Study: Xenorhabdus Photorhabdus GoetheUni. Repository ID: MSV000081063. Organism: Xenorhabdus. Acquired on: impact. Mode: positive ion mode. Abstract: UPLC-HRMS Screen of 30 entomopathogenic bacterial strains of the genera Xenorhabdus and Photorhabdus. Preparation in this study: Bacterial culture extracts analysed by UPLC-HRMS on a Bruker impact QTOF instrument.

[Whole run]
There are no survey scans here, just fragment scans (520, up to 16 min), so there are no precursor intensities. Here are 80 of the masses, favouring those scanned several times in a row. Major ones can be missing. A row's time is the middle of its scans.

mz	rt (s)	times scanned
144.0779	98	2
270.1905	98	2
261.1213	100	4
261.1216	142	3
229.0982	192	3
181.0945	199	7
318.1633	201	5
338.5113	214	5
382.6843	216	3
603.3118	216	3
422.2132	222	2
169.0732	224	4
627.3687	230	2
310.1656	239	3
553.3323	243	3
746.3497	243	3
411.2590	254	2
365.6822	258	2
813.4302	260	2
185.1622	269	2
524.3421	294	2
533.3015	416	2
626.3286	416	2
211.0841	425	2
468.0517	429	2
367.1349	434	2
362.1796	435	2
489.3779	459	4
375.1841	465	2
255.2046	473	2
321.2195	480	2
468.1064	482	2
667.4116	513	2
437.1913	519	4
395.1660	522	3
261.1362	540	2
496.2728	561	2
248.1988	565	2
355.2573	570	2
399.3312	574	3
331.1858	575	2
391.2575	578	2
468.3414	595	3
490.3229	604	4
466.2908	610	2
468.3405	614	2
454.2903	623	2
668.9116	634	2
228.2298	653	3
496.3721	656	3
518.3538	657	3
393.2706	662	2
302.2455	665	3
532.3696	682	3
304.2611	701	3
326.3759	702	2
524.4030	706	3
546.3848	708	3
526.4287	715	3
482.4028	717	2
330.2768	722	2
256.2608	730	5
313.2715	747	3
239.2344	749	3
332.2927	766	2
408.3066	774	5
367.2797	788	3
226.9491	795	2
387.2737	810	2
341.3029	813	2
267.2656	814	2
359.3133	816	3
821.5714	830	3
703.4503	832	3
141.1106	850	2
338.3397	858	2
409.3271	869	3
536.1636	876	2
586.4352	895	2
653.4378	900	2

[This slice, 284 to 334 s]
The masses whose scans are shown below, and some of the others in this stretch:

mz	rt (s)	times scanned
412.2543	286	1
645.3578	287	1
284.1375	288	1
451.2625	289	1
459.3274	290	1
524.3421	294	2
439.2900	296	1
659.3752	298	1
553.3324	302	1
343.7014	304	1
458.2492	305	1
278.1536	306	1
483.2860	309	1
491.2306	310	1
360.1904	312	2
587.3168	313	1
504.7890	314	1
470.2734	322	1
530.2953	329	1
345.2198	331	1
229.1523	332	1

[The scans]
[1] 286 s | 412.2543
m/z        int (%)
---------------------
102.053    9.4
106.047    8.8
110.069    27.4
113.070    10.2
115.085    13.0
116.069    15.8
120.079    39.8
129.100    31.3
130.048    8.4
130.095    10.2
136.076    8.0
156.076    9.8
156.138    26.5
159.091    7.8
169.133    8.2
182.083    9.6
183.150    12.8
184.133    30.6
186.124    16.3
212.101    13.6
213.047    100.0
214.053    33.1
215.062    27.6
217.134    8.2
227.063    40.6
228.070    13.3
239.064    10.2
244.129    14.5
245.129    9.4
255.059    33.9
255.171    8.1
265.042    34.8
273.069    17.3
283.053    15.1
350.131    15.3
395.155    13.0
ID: Small ions: 169.133 C9H17N2O+, 156.138 C9H18NO+, 130.048 C5H8NO3+, 120.079 C8H10N+, 116.069 C5H10NO2+, 115.085 C5H11N2O+, 113.070 C5H9N2O+, 102.053 C4H8NO2+. Commonly read as 120.079 (phenylalanine immonium), though other structures fit.

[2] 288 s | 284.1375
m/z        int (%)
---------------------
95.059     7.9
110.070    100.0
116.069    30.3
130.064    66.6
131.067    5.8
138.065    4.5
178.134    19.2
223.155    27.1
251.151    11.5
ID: Likely cyclo(L-Trp-L-Pro), O=C1NC(Cc2c[nH]c3ccccc23)C(=O)N2CCCC12 or a close isomer (C16H17N3O2, [M+H]+). Class: Carboxylic acids and derivatives.
Assigned peaks: 95.059 = C5H7N2+ | 110.070 = C5H8N3+ | 116.069 = C5H10NO2+ | 130.064 = C9H8N+ | 138.065 = C6H8N3O+

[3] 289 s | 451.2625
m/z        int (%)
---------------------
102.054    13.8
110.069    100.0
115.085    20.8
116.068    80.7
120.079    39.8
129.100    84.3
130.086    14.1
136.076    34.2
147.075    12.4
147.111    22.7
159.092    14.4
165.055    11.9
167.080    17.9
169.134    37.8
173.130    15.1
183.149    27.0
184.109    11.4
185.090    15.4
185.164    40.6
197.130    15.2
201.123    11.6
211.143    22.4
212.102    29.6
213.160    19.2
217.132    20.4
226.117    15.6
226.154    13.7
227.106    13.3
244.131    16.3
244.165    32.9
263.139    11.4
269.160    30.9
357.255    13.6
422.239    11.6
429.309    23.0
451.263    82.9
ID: Small ions: 147.111 C6H15N2O2+, 130.086 C6H12NO2+, 120.079 C8H10N+, 115.085 C5H11N2O+, 102.054 C4H8NO2+. Commonly read as 120.079 (phenylalanine immonium), though other structures fit.

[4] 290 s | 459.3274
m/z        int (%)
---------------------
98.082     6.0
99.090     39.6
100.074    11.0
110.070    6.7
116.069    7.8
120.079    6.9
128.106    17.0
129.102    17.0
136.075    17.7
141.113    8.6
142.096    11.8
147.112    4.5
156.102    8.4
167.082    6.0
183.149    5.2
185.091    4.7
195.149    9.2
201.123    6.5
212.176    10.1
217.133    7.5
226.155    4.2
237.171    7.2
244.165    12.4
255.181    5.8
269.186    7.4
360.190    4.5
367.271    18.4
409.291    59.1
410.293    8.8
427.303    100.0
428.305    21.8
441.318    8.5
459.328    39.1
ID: Small ions: 136.075 C8H10NO+, 129.102 C6H13N2O+, 120.079 C8H10N+, 116.069 C5H10NO2+, 110.070 C5H8N3+, 99.090 C5H11N2+. Commonly read as 136.075 (tyrosine immonium), though other structures fit.

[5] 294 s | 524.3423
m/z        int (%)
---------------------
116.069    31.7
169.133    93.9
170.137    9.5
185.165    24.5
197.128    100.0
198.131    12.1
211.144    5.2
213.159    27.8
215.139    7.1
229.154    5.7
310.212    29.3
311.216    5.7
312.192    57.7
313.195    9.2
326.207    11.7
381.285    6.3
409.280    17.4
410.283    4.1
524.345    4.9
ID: Likely formula C26H45N5O6 ([M+H]+, ion C26H46N5O6+).

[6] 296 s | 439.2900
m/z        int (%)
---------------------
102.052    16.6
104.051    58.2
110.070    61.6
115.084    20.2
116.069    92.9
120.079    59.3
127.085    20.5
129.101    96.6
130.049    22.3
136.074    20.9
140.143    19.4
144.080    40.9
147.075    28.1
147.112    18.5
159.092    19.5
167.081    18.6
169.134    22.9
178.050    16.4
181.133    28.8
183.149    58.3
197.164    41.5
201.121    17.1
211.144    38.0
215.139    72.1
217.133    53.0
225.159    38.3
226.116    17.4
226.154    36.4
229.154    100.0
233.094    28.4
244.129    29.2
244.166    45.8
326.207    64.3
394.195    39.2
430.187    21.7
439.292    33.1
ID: Ion formula probably C22H39N4O5+. A better scan would help confirm this.
Assigned peaks: 110.070 = C5H8N3+ | 116.069 = C5H10NO2+ | 120.079 = C8H10N+ | 127.085 = C6H11N2O+ | 129.101 = C6H13N2O+ | 130.049 = C5H8NO3+ | 136.074 = C8H10NO+ | 140.143 = C9H18N+ | 144.080 = C10H10N+ | 147.075 = C5H11N2O3+ | 147.112 = C6H15N2O2+ | 167.081 = C8H11N2O2+ | 201.121 = C9H17N2O3+ | 215.139 = C13H17N3+• | 225.159 = C12H21N2O2+ | 226.116 = C10H16N3O3+ | 229.154 = C11H21N2O3+ | 233.094 = C17H13O+ | 326.207 = C21H28NO2+ | 439.292 = precursor

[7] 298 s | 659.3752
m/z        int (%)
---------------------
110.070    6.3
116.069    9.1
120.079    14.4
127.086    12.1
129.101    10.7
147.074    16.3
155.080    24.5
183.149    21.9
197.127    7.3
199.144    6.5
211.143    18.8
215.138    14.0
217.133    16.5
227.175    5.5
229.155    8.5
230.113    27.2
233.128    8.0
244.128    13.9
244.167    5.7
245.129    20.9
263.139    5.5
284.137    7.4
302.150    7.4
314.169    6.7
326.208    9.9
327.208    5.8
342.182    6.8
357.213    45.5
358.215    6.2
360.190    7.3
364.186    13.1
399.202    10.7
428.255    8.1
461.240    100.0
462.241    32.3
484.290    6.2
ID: Ion formula probably C33H51N6O8+.
Assigned peaks: 110.070 = C5H8N3+ | 116.069 = C5H10NO2+ | 120.079 = C8H10N+ | 127.086 = C6H11N2O+ | 129.101 = C6H13N2O+ | 147.074 = C5H11N2O3+ | 155.080 = C7H11N2O2+ | 197.127 = C10H17N2O2+ | 211.143 = C11H19N2O2+ | 215.138 = C10H19N2O3+ | 217.133 = C13H17N2O+ | 227.175 = C12H23N2O2+ | 244.128 = C10H18N3O4+ | 244.167 = C16H22NO+ | 245.129 = C19H17+ | 284.137 = C16H18N3O2+ | 326.208 = C21H28NO2+ | 342.182 = C24H24NO+ | 357.213 = C21H29N2O3+ | 399.202 = C23H29NO5+•

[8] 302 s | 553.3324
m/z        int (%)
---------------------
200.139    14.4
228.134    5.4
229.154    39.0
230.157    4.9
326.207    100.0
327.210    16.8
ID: Tentatively CCC(C)C(NC(=O)C(N)CC(N)=O)C(=O)N1CCCC1C(=O)N1CCCC1C(=O)NC(CC(C)C)C(=O)O or a related isomer (C26H44N6O7, [M+H]+). Class: Polypeptides.
Assigned peaks: 229.154 = C11H21N2O3+

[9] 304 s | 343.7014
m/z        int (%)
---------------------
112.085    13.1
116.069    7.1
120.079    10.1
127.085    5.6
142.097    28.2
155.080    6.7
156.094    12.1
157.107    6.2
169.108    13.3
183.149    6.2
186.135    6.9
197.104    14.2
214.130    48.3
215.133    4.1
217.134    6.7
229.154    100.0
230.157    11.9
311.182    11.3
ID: Small ions: 116.069 C5H10NO2+, 112.085 C5H10N3+.

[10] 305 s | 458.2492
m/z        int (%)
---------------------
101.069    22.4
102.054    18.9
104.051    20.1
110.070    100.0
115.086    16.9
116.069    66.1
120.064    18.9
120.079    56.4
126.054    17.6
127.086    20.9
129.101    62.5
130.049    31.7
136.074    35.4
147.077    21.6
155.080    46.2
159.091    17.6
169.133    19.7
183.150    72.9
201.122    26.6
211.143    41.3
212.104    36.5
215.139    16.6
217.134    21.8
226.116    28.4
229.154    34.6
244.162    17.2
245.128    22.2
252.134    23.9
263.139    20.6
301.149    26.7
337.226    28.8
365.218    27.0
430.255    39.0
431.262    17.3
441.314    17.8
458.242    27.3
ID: Ion formula probably C22H32N7O4+. A better scan would help confirm this.
Assigned peaks: 102.054 = C4H8NO2+ | 110.070 = C5H8N3+ | 115.086 = C5H11N2O+ | 116.069 = C5H10NO2+ | 120.064 = C4H10NO3+ | 120.079 = C8H10N+ | 126.054 = C6H8NO2+ | 127.086 = C6H11N2O+ | 129.101 = C6H13N2O+ | 130.049 = C5H8NO3+ | 136.074 = C8H10NO+ | 155.080 = C7H11N2O2+ | 159.091 = C10H11N2+ | 169.133 = C9H17N2O+ | 201.122 = C9H17N2O3+ | 211.143 = C11H19N2O2+ | 215.139 = C13H17N3+• | 226.116 = C10H16N3O3+ | 229.154 = C14H19N3+• | 244.162 = C11H22N3O3+ | 301.149 = C15H19N5O2+• | 365.218 = C21H27N5O+• | 430.255 = C21H32N7O3+ loss of CO | 458.242 = precursor

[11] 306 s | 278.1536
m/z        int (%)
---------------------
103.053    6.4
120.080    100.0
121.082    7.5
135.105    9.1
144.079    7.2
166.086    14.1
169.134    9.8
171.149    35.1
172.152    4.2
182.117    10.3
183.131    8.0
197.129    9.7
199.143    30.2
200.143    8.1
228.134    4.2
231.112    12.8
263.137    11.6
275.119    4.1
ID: Small ions: 171.149 C9H19N2O+, 144.079 C10H10N+, 120.080 C8H10N+, 103.053 C8H7+. Commonly read as 120.080 (phenylalanine immonium), though other structures fit.

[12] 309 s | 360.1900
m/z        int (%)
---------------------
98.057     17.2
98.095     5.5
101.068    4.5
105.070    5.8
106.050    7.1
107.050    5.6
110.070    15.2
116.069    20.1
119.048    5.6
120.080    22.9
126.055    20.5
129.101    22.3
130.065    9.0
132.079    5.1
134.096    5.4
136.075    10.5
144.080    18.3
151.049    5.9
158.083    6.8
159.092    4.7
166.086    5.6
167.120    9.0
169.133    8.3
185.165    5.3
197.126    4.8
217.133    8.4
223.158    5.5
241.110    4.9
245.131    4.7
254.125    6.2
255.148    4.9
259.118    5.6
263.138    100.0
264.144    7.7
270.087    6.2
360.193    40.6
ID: Likely formula C19H25N3O4 ([M+H]+, ion C19H26N3O4+). A better scan would help confirm this.
Possible structures for C19H25N3O4 [M+H]+ (probability): Pro-Pro-Phe, O=C(O)C(Cc1ccccc1)NC(=O)C1CCCN1C(=O)C1CCCN1 (0.25) | Pro-Phe-Pro, O=C(NC(Cc1ccccc1)C(=O)N1CCCC1C(=O)O)C1CCCN1 (0.06) | Phe-Pro-Pro, NC(Cc1ccccc1)C(=O)N1CCCC1C(=O)N1CCCC1C(=O)O (0.04) | other (0.65)
Assigned peaks: 98.095 = C6H12N+ | 110.070 = C5H8N3+ | 116.069 = C5H10NO2+ | 119.048 = C8H7O+ | 120.080 = C8H10N+ | 126.055 = C6H8NO2+ | 129.101 = C6H13N2O+ | 132.079 = C9H10N+ | 134.096 = C9H12N+ | 136.075 = C8H10NO+ | 144.080 = C10H10N+ | 151.049 = C7H7N2O2+ | 169.133 = C9H17N2O+ | 197.126 = C10H17N2O2+ | 254.125 = C15H16N3O+ | 255.148 = C16H19N2O+ | 263.138 = C14H19N2O3+ loss of C5H7NO

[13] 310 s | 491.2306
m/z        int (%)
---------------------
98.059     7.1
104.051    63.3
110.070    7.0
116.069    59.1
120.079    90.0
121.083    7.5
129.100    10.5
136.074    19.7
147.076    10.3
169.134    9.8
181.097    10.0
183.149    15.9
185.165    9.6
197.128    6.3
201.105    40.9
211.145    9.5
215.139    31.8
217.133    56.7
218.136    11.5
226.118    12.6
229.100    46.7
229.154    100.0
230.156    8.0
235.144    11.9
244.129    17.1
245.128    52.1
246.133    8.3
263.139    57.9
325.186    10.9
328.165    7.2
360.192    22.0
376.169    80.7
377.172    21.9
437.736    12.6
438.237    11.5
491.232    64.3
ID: Small ions: 120.079 C8H10N+, 116.069 C5H10NO2+, 110.070 C5H8N3+. Commonly read as 120.079 (phenylalanine immonium), though other structures fit.

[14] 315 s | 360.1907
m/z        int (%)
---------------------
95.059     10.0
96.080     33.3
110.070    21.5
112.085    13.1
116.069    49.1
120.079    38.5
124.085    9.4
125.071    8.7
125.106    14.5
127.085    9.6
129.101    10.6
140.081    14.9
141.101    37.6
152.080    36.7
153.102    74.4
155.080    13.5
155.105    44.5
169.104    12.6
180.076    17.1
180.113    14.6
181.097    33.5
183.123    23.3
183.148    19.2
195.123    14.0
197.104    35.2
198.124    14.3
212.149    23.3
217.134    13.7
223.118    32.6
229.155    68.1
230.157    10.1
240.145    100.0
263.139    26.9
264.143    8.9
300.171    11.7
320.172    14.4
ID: Ion formula probably C19H26N3O4+. A better scan would help confirm this.
Possible structures for C19H25N3O4 [M+H]+ (probability): Pro-Pro-Phe, O=C(O)C(Cc1ccccc1)NC(=O)C1CCCN1C(=O)C1CCCN1 (0.25) | Pro-Phe-Pro, O=C(NC(Cc1ccccc1)C(=O)N1CCCC1C(=O)O)C1CCCN1 (0.06) | Phe-Pro-Pro, NC(Cc1ccccc1)C(=O)N1CCCC1C(=O)N1CCCC1C(=O)O (0.04) | other (0.65)
Assigned peaks: 95.059 = C5H7N2+ | 96.080 = C6H10N+ | 110.070 = C5H8N3+ | 112.085 = C5H10N3+ | 116.069 = C5H10NO2+ | 120.079 = C8H10N+ | 125.071 = C6H9N2O+ | 125.106 = C7H13N2+ | 127.085 = C6H11N2O+ | 129.101 = C6H13N2O+ | 140.081 = C6H10N3O+ | 141.101 = C7H13N2O+ | 152.080 = C7H10N3O+ | 153.102 = C8H13N2O+ | 155.080 = C7H11N2O2+ | 155.105 = C9H15O2+ | 180.076 = C10H12O3+• | 180.113 = C11H16O2+• | 181.097 = C9H13N2O2+ | 183.148 = C10H19N2O+ | 195.123 = C11H17NO2+• | 197.104 = C10H15NO3+• | 223.118 = C12H17NO3+• | 240.145 = C12H20N2O3+• | 263.139 = C17H17N3+• | 320.172 = C17H24N2O4+•

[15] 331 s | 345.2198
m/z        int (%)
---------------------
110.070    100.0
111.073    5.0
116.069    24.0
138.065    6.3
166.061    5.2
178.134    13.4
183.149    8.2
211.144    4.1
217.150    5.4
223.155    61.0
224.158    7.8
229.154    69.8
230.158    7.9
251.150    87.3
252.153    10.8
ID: Likely magnesium adduct ion: MgC13H34N2O5Na+.

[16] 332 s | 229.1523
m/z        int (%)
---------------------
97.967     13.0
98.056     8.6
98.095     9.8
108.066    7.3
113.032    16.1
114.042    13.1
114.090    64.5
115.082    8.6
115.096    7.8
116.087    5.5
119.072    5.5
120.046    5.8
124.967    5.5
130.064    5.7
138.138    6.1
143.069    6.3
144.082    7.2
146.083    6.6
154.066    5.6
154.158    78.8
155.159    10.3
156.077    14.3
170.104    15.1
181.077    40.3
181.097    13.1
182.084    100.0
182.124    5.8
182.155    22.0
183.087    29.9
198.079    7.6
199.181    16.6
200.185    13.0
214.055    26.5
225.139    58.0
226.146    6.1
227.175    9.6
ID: Ion formula C11H21N2O3+; adduct and structure open. A better scan would help confirm this. Much of the strong signal is not assigned to this ion.

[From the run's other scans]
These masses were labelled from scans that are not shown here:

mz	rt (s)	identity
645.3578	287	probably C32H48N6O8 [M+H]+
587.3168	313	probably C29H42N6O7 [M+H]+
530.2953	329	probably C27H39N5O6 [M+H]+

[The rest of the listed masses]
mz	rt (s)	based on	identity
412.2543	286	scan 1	not assigned
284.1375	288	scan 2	likely cyclo(L-Trp-L-Pro) or an isomer, C16H17N3O2 [M+H]+
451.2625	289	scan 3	not assigned
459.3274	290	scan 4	not assigned
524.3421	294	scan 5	probably C26H45N5O6 [M+H]+
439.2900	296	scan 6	tentatively C22H39N4O5+
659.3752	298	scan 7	tentatively C33H51N6O8+
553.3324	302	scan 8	tentatively CCC(C)C(NC(=O)C(N)CC(N)=O)C(=O)N1CCCC1C(=O)N1CCCC1C(=O)NC(CC(C)C)C(=O)O or an isomer, C26H44N6O7 [M+H]+
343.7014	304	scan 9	not assigned
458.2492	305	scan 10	tentatively C22H32N7O4+
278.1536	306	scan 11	not assigned
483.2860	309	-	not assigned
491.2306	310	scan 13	not assigned
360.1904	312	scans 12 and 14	probably C19H25N3O4 [M+H]+
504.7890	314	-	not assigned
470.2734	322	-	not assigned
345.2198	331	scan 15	probably a magnesium adduct ion
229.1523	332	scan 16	probably C11H21N2O3+ (the spectrum may be mixed)